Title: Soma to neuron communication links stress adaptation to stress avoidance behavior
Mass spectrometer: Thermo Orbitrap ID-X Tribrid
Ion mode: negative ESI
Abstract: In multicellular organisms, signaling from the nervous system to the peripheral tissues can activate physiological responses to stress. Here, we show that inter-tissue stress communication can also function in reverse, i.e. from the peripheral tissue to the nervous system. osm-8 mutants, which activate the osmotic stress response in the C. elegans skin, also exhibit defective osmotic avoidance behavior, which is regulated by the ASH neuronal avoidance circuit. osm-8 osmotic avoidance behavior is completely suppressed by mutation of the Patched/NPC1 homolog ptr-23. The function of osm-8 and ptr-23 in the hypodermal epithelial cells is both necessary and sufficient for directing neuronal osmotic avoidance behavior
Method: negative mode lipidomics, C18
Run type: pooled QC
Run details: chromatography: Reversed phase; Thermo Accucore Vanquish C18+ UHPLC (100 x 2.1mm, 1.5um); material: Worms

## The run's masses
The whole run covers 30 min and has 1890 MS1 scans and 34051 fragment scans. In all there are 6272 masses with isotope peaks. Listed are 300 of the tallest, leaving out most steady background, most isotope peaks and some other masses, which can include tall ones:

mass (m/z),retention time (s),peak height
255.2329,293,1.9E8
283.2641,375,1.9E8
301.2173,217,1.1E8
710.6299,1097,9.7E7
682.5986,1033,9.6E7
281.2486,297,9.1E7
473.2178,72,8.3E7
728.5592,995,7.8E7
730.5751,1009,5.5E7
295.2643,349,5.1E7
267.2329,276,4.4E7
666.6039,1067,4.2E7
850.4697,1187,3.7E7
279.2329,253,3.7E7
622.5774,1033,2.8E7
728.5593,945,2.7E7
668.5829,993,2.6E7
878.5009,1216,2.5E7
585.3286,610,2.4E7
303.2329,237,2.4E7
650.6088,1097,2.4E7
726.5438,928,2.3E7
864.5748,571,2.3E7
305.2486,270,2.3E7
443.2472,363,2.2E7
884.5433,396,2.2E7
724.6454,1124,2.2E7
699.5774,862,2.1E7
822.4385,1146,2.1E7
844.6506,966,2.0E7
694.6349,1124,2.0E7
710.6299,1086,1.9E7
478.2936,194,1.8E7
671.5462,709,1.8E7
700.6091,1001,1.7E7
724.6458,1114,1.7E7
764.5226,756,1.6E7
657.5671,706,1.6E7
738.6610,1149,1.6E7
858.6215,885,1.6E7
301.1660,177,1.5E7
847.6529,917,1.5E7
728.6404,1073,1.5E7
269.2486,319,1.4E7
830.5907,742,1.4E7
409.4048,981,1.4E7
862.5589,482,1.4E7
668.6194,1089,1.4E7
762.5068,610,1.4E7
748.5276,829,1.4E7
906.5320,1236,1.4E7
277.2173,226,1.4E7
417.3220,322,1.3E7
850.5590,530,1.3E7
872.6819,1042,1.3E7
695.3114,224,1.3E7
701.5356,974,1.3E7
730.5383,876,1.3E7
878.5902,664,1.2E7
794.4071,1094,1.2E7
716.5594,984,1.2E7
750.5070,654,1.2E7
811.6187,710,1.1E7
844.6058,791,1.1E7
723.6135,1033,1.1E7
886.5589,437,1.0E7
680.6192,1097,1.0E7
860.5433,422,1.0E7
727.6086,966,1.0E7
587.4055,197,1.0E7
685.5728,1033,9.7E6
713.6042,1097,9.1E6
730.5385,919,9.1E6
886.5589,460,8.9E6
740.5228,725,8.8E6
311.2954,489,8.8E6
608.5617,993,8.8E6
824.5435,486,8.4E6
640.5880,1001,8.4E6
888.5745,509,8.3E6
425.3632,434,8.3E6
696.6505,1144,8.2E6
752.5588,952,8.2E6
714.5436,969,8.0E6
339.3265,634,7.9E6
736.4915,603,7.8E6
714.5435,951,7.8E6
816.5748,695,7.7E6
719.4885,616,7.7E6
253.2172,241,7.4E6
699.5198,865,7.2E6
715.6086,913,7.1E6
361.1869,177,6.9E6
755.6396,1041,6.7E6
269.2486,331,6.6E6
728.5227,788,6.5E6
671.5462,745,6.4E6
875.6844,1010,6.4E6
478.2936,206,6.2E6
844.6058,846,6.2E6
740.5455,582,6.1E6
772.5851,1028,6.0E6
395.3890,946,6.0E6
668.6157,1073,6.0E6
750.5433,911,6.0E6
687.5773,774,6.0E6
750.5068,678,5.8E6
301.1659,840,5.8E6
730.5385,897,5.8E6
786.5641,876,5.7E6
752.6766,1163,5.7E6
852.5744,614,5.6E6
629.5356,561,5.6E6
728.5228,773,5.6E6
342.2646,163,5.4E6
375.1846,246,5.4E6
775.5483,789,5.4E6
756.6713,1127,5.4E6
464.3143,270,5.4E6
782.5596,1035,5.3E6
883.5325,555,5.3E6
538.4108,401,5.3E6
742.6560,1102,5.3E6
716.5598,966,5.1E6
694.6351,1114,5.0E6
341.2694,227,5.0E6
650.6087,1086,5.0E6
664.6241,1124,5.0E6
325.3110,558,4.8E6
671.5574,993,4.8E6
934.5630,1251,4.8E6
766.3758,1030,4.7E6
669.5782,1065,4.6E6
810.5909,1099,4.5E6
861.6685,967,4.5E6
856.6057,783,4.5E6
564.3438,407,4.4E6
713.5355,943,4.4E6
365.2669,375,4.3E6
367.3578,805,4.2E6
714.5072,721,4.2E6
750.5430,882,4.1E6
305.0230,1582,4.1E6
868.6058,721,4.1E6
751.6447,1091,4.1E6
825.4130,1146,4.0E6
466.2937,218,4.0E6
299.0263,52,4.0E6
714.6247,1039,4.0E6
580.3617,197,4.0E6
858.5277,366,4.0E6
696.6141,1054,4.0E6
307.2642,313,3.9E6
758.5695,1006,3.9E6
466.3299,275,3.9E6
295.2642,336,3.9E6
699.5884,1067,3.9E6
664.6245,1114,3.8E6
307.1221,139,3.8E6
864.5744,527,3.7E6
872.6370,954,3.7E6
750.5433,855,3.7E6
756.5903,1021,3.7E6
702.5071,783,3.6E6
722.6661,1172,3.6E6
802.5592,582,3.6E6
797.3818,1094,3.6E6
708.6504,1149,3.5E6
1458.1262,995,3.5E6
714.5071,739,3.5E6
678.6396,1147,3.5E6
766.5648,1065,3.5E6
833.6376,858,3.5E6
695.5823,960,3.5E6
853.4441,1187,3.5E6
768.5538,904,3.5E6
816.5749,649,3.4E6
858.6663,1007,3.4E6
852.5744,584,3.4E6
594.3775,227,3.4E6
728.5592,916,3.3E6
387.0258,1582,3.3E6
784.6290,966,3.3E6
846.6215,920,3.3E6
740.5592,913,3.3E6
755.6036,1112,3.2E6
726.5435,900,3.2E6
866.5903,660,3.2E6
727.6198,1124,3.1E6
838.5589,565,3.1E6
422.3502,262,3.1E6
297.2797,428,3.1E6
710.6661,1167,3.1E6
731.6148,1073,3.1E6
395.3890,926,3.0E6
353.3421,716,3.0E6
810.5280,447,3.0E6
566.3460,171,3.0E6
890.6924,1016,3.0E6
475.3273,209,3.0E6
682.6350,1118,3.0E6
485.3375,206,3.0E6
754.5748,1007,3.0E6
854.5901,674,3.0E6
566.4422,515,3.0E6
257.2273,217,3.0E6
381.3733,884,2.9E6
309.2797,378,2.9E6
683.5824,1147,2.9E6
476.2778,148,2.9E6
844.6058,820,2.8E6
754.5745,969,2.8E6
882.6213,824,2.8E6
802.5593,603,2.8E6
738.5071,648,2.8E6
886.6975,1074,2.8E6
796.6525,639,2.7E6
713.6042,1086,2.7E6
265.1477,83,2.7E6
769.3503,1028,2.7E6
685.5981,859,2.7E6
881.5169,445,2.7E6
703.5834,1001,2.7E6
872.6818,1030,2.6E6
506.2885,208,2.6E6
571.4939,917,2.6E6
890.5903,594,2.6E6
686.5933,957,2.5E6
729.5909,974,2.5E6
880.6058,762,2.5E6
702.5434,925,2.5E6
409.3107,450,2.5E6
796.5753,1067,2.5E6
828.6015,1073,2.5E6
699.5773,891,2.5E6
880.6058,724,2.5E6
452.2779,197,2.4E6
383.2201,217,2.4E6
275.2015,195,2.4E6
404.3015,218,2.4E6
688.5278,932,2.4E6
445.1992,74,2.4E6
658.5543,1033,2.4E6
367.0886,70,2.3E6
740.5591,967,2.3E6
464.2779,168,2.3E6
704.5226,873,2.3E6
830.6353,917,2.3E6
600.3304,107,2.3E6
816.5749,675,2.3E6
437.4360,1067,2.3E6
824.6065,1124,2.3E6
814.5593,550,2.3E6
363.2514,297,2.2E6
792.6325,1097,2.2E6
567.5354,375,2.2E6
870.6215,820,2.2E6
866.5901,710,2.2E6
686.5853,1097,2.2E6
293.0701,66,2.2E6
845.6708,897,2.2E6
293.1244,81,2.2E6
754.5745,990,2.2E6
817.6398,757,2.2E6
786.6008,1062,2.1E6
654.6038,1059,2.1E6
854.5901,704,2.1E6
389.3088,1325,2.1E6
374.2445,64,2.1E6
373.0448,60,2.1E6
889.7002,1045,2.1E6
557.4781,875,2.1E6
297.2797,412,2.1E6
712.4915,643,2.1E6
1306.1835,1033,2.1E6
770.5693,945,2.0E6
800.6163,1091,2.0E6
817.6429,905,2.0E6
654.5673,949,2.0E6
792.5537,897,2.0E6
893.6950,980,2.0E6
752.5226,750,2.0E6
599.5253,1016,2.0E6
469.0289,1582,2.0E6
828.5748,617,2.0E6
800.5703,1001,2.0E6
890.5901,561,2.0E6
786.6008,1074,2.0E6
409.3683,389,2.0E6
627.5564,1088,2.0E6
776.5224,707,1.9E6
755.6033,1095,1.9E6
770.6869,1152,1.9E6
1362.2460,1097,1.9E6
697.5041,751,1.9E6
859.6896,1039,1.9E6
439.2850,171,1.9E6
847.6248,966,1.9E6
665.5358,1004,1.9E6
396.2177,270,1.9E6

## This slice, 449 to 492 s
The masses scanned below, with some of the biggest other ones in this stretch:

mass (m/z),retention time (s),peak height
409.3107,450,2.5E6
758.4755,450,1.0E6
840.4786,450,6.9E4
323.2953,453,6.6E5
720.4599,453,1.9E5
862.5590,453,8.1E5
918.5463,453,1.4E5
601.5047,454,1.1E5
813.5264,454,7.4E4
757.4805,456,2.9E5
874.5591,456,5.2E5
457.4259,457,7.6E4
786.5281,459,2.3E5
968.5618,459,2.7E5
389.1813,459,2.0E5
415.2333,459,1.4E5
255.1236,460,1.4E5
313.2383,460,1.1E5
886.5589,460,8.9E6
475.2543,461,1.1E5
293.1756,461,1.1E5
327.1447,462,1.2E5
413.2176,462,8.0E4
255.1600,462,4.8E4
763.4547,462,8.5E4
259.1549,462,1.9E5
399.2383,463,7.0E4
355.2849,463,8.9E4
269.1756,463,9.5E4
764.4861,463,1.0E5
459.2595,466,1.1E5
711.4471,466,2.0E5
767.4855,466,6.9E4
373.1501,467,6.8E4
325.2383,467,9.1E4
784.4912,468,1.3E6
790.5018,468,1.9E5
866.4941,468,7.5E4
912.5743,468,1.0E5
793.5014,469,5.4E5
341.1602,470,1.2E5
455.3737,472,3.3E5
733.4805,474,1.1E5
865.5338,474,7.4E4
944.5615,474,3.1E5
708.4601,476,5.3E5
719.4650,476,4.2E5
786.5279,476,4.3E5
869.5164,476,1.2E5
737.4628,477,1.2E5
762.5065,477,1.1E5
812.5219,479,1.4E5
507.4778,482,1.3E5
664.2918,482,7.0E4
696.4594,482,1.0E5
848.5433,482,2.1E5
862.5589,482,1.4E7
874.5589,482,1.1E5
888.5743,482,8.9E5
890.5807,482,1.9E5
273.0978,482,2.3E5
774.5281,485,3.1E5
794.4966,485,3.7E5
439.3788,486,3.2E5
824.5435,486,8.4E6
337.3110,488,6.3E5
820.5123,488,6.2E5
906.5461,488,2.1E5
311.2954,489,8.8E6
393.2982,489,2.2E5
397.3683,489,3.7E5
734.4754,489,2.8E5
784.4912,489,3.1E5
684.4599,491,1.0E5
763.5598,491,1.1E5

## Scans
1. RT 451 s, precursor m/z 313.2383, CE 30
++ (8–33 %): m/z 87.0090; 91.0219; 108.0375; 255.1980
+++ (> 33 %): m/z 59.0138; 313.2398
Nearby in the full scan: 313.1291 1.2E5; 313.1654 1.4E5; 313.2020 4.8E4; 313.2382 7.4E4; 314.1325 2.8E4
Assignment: Composition C18H33O4-; not identified further. (p = 0.92).
Annotated peaks:
  313.2398 C18H33O4- precursor
  87.0090 C3H3O3-
  59.0138 C2H3O2-

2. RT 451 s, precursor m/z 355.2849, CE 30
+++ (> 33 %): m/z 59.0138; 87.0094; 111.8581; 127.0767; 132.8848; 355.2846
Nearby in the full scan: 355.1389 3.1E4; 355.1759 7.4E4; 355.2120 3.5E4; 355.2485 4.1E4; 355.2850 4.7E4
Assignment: Composition C21H39O4-; not identified further. (p = 0.99).
Annotated peaks:
  355.2846 C21H39O4- precursor
  127.0767 C7H11O2-
  87.0094 C3H3O3-
  59.0138 C2H3O2-

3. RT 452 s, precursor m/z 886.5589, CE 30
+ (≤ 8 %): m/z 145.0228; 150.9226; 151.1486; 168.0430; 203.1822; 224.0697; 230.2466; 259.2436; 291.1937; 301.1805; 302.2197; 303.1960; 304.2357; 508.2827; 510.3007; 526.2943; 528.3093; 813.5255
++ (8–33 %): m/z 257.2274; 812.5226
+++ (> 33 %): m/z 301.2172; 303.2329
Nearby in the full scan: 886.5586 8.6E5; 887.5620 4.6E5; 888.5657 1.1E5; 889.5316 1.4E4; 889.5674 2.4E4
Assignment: phosphatidylcholine; PC 20:4_20:5; C48H78NO8P; [M+CH3COO]-. Double-bond positions are not determined.
Annotated peaks:
  812.5226 C47H75NO8P- (loss of C3H6O2)
  528.3093 C27H47NO7P-
  526.2943 C27H45NO7P-
  303.2329 C20H31O2-
  301.2172 C20H29O2-
  259.2436 C19H31-
  257.2274 C19H29-
  224.0697 C7H15NO5P-
  168.0430 C4H11NO4P-

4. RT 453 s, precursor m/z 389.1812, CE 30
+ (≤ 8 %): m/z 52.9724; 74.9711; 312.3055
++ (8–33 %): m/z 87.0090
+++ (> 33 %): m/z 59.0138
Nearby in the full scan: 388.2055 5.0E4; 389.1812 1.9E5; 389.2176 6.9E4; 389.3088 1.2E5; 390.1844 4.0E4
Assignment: Composition C18H29O9-; not identified further. (p = 0.95).
Annotated peaks:
  87.0090 C3H3O3-
  59.0138 C2H3O2-

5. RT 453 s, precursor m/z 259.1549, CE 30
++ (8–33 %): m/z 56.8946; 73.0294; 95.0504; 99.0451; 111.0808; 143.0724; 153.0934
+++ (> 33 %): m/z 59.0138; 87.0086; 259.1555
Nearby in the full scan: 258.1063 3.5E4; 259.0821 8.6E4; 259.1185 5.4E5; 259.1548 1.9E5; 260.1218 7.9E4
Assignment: Composition C13H23O5-; not identified further. (p = 1.00).
Annotated peaks:
  259.1555 C13H23O5- precursor
  111.0808 C7H11O-
  99.0451 C5H7O2-
  95.0504 C6H7O-
  87.0086 C3H3O3-
  73.0294 C3H5O2-
  59.0138 C2H3O2-

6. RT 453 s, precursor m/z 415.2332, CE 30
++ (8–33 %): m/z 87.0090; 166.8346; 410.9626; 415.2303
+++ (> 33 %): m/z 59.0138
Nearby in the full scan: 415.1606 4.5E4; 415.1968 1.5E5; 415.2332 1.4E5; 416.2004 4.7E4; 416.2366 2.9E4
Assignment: Composition C21H35O8-; not identified further. (p = 0.97).
Annotated peaks:
  415.2303 C21H35O8- precursor
  87.0090 C3H3O3-
  59.0138 C2H3O2-

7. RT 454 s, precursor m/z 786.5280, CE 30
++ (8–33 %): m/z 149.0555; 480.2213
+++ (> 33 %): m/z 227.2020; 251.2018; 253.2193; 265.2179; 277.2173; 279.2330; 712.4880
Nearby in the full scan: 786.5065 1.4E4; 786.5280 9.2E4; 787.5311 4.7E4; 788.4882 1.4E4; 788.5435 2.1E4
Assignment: Fragments are those of a phosphatidylcholine. Mass fits PC 14:0_18:3, C40H74NO8P, as [M+CH3COO]-. Double-bond positions are not determined.
Annotated peaks:
  279.2330 C18H31O2-
  277.2173 C18H29O2-
  265.2179 C17H29O2-
  251.2018 C16H27O2-
  227.2020 C14H27O2-

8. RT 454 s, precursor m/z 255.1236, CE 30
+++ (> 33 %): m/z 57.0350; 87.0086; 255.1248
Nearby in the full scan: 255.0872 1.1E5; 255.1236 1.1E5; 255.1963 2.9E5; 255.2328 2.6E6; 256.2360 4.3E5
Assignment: Composition C13H19O5-; not identified further. (p = 0.95).
Annotated peaks:
  255.1248 C13H19O5- precursor
  87.0086 C3H3O3-
  57.0350 C3H5O-

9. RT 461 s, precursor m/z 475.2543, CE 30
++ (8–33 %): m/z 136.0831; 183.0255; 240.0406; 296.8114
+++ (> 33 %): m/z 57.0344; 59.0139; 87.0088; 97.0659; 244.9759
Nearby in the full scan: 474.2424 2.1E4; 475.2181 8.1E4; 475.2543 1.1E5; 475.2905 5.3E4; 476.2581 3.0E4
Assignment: Composition C23H39O10-; not identified further. A better scan would help confirm this. (p = 0.92) The spectrum may be mixed.
Annotated peaks:
  97.0659 C6H9O-
  87.0088 C3H3O3-
  59.0139 C2H3O2-
  57.0344 C3H5O-

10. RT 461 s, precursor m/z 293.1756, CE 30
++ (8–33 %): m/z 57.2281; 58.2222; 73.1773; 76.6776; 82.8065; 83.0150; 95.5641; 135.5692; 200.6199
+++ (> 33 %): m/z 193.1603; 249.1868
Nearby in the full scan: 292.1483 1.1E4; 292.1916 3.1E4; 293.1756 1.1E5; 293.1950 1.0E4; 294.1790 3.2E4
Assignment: Likely formula C17H26O4 ([M-H]-, ion C17H25O4-). Much of the strong signal is not assigned to this ion.

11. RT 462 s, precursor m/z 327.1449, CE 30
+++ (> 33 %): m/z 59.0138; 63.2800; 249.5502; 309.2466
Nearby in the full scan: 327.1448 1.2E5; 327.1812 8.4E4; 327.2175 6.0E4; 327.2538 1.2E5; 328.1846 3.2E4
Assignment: Composition C16H23O7-; not identified further. A better scan would help confirm this. The spectrum may be mixed.

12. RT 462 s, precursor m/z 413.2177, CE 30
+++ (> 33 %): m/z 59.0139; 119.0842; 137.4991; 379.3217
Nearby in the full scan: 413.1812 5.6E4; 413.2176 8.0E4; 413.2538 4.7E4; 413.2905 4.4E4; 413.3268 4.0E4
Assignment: Tentative composition C21H33O8-. Much of the strong signal is not assigned to this ion. The spectrum may be mixed.

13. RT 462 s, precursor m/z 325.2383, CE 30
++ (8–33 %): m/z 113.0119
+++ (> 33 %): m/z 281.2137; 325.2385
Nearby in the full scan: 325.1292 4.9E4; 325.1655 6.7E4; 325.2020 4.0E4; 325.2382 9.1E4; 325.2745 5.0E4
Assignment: Tentative composition C19H33O4-. A better scan would help confirm this. The spectrum may be mixed.

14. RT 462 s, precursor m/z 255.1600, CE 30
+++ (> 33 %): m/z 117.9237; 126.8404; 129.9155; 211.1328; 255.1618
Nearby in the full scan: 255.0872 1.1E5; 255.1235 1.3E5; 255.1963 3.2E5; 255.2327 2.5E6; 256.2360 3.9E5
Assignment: Tentative composition C14H23O4-. A better scan would help confirm this. The spectrum may be mixed.

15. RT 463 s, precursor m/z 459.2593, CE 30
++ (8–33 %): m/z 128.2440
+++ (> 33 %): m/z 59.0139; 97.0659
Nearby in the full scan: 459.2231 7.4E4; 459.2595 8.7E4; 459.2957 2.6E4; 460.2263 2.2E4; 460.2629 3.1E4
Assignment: Tentative composition C23H39O9-. A better scan would help confirm this. (p = 0.86) The spectrum may be mixed.
Annotated peaks:
  97.0659 C6H9O-
  59.0139 C2H3O2-

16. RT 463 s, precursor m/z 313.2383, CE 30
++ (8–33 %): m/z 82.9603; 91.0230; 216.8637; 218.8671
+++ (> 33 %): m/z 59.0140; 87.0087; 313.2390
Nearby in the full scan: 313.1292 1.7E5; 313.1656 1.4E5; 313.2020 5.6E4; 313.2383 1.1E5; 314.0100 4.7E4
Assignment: Composition C18H33O4-; not identified further. A better scan would help confirm this. (p = 0.96) The spectrum may be mixed.
Annotated peaks:
  313.2390 C18H33O4- precursor
  87.0087 C3H3O3-
  59.0140 C2H3O2-

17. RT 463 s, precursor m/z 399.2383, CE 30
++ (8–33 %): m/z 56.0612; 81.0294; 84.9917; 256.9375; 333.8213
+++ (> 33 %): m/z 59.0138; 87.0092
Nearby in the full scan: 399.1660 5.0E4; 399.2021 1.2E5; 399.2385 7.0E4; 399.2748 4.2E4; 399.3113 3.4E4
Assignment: Tentative composition C21H35O7-. The spectrum may be mixed.

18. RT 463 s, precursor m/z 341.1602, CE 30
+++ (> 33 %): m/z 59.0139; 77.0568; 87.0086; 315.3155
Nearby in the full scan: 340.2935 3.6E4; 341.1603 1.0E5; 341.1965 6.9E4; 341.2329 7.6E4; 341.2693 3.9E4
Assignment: Tentative composition C17H25O7-. (p = 0.82) The spectrum may be mixed.
Annotated peaks:
  87.0086 C3H3O3-
  59.0139 C2H3O2-

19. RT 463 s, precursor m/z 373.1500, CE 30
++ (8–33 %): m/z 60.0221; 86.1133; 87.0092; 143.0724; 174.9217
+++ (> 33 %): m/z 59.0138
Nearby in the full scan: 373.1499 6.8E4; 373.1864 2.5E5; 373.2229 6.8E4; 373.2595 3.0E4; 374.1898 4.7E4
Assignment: Tentative composition C17H25O9-. A better scan would help confirm this. (p = 0.88) The spectrum may be mixed.
Annotated peaks:
  87.0092 C3H3O3-
  59.0138 C2H3O2-

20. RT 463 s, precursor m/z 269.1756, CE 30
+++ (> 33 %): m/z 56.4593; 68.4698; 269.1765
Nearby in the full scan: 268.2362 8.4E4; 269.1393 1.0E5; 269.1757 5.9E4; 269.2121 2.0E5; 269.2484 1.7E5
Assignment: Composition C15H25O4-; not identified further. A better scan would help confirm this. The spectrum may be mixed.

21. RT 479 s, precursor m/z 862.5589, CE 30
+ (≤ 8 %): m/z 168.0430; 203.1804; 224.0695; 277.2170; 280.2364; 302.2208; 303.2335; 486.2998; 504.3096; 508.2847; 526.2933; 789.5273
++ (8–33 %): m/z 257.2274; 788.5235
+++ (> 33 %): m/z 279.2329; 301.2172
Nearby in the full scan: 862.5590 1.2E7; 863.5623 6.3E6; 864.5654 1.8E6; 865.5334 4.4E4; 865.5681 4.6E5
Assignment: The fragments point to phosphatidylcholine: PC 18:2_20:5, C46H78NO8P, [M+CH3COO]-.
Annotated peaks:
  788.5235 C45H75NO8P- (loss of C3H6O2)
  504.3096 C25H47NO7P-
  301.2172 C20H29O2-
  279.2329 C18H31O2-
  257.2274 C19H29-
  168.0430 C4H11NO4P-

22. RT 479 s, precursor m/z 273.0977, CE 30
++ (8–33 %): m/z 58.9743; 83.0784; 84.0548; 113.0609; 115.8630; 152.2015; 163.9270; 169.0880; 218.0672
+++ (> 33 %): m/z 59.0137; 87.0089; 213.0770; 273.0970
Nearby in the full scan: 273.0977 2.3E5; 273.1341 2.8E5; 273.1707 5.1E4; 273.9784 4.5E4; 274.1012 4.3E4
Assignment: Composition C12H17O7-; not identified further. A better scan would help confirm this. (p = 0.97) The spectrum may be mixed.
Annotated peaks:
  273.0970 C12H17O7- precursor
  213.0770 C10H13O5- (loss of C2H4O2)
  113.0609 C6H9O2-
  87.0089 C3H3O3-
  59.0137 C2H3O2-

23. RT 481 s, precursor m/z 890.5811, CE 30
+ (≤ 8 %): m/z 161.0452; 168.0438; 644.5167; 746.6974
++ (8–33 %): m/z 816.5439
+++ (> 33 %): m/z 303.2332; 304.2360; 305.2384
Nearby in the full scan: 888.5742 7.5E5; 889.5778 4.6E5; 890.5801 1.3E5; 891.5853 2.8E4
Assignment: Tentative composition C50H83NO10P-. The selected precursor is its M+2 isotope peak.

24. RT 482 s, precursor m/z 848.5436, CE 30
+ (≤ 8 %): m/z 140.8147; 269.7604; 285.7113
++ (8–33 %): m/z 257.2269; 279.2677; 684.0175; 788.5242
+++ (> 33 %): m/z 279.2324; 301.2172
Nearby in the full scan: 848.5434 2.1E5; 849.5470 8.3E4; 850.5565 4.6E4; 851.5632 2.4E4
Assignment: Appears at about the same time as scan 21, and together they fit one molecule, C46H78NO8P, as [M+CH3COO]- there and [M+HCOO]- here. phosphatidylcholine; PC 18:2_20:5; C46H78NO8P; [M+HCOO]-.
Annotated peaks:
  788.5242 C45H75NO8P- (loss of C2H4O2)
  301.2172 C20H29O2-
  279.2324 C18H31O2-
  257.2269 C19H29-

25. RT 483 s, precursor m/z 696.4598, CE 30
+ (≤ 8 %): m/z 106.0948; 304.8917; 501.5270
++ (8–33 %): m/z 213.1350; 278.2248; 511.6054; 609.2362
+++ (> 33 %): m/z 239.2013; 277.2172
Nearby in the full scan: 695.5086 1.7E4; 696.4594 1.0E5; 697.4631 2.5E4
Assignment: Tentative composition C38H67NO8P-.
Annotated peaks:
  277.2172 C18H29O2-
  239.2013 C15H27O2-

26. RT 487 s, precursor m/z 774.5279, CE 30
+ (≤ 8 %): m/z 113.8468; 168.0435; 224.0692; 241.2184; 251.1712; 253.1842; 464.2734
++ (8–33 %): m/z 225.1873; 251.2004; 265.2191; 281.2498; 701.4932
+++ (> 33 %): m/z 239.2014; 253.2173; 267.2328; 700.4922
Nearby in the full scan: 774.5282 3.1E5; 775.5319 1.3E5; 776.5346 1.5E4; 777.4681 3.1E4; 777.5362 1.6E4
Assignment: The fragments point to phosphatidylcholine: PC 15:1_16:1, C39H74NO8P, [M+CH3COO]-.
Annotated peaks:
  700.4922 C38H71NO8P- (loss of C3H6O2)
  267.2328 C17H31O2-
  253.2173 C16H29O2-
  239.2014 C15H27O2-
  224.0692 C7H15NO5P-
  168.0435 C4H11NO4P-

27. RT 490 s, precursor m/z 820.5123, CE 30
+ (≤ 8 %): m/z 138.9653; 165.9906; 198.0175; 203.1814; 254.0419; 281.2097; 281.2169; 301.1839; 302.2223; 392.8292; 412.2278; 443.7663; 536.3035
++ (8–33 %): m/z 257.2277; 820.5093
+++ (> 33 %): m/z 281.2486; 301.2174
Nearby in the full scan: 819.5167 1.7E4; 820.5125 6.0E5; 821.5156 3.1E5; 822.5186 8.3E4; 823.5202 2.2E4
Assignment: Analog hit: PE 38:6 | [M-H]- | delta +58.0055 | +C2H2O2. Formula C45H76NO10P, [M-H]-.
Annotated peaks:
  820.5093 C45H75NO10P- precursor
  301.2174 C20H29O2-
  281.2486 C18H33O2-
  257.2277 C19H29-
  203.1814 C15H23-
  198.0175 C4H9NO6P-

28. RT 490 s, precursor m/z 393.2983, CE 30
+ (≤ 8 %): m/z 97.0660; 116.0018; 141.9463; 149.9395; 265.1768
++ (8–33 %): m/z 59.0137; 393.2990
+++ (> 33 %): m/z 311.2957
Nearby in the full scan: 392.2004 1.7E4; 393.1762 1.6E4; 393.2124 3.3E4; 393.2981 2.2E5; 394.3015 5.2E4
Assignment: Formula: undetermined. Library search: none.

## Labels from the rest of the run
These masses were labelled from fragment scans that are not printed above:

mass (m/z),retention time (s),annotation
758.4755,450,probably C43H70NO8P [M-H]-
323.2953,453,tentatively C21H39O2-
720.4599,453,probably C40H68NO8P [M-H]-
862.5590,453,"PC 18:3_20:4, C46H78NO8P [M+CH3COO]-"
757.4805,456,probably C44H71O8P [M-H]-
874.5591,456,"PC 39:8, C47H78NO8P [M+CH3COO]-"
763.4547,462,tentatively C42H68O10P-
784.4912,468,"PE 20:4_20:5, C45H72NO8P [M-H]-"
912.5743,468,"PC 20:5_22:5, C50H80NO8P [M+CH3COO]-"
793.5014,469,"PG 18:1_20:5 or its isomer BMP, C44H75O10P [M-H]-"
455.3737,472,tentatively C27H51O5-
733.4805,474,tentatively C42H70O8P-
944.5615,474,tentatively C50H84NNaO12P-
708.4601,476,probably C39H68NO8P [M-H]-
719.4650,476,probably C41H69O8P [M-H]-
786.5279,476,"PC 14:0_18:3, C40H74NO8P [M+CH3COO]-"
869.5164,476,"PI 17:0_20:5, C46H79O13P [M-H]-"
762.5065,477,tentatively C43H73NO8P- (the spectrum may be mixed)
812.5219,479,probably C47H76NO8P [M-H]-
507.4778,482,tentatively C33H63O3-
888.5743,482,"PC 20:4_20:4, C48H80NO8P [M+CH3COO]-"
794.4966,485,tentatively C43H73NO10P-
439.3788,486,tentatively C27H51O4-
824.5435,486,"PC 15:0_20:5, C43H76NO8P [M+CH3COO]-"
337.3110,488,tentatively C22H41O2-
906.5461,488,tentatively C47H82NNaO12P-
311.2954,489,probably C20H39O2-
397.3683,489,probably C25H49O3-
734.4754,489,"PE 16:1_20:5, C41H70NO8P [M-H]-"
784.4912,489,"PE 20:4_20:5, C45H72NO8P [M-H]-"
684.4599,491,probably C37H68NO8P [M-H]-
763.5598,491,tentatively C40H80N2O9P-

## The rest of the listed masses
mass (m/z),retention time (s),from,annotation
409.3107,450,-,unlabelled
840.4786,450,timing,probably [M-H+CH3COONa]- of the molecule that gives 758.4755 (C43H70NO8P)
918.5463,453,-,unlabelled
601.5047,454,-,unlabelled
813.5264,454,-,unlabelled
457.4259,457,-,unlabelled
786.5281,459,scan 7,"PC 14:0_18:3, C40H74NO8P [M+CH3COO]-"
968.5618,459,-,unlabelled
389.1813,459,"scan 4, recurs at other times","C18H29O9- (perhaps background, or a peak's tail)"
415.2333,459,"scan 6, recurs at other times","C21H35O8- (perhaps background, or a peak's tail)"
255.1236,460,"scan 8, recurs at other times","C13H19O5- (perhaps background, or a peak's tail)"
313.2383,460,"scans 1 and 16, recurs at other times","C18H33O4- (perhaps background, or a peak's tail)"
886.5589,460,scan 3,"PC 20:4_20:5, C48H78NO8P [M+CH3COO]-"
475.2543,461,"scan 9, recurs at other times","probably C23H39O10- (the spectrum may be mixed) (perhaps background, or a peak's tail)"
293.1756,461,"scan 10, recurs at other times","probably C17H26O4 [M-H]- (the spectrum may be mixed) (perhaps background, or a peak's tail)"
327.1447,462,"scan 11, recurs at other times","probably C16H23O7- (the spectrum may be mixed) (perhaps background, or a peak's tail)"
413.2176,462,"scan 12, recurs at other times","tentatively C21H33O8- (the spectrum may be mixed) (perhaps background, or a peak's tail)"
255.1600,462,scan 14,tentatively C14H23O4- (the spectrum may be mixed)
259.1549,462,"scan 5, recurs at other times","C13H23O5- (perhaps background, or a peak's tail)"
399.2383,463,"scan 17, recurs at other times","tentatively C21H35O7- (the spectrum may be mixed) (perhaps background, or a peak's tail)"
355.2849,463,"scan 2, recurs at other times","C21H39O4- (perhaps background, or a peak's tail)"
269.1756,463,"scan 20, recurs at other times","probably C15H25O4- (the spectrum may be mixed) (perhaps background, or a peak's tail)"
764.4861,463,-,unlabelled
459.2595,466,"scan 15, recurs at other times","tentatively C23H39O9- (the spectrum may be mixed) (perhaps background, or a peak's tail)"
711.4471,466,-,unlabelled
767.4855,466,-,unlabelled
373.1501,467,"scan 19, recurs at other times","tentatively C17H25O9- (the spectrum may be mixed) (perhaps background, or a peak's tail)"
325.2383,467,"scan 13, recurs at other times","tentatively C19H33O4- (the spectrum may be mixed) (perhaps background, or a peak's tail)"
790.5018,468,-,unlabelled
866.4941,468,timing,probably [M-H+CH3COONa]- of the molecule that gives 784.4912 (PE 20:4_20:5)
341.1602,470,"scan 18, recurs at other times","tentatively C17H25O7- (the spectrum may be mixed) (perhaps background, or a peak's tail)"
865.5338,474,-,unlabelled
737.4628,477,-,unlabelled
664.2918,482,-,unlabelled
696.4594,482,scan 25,tentatively C38H67NO8P-
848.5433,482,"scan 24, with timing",probably [M+HCOO]- of the molecule that gives 862.5589 (PC 18:2_20:5)
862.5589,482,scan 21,"PC 18:2_20:5, C46H78NO8P [M+CH3COO]-"
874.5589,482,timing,probably [M+HCOO]- of the molecule that gives 888.5743 (PC 20:4_20:4)
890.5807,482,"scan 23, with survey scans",probably an isotope peak of 888.5743
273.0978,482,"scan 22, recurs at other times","probably C12H17O7- (the spectrum may be mixed) (perhaps background, or a peak's tail)"
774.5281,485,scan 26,"PC 15:1_16:1, C39H74NO8P [M+CH3COO]-"
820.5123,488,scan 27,probably C45H76NO10P [M-H]-
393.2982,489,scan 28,unlabelled

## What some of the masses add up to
- At 450 s, 2 masses probably come from one molecule, C43H70NO8P: 758.4755 [M-H]- and 840.4786 [M-H+CH3COONa]-.
- At 468 s, 2 masses probably come from one molecule, PE 20:4_20:5 (C45H72NO8P): 784.4912 [M-H]- and 866.4941 [M-H+CH3COONa]-.
- At 482 s, 2 masses probably come from one molecule, PC 18:2_20:5 (C46H78NO8P): 862.5589 [M+CH3COO]- and 848.5433 [M+HCOO]-.
- At 482 s, 2 masses probably come from one molecule, PC 20:4_20:4 (C48H80NO8P): 888.5743 [M+CH3COO]- and 874.5589 [M+HCOO]-.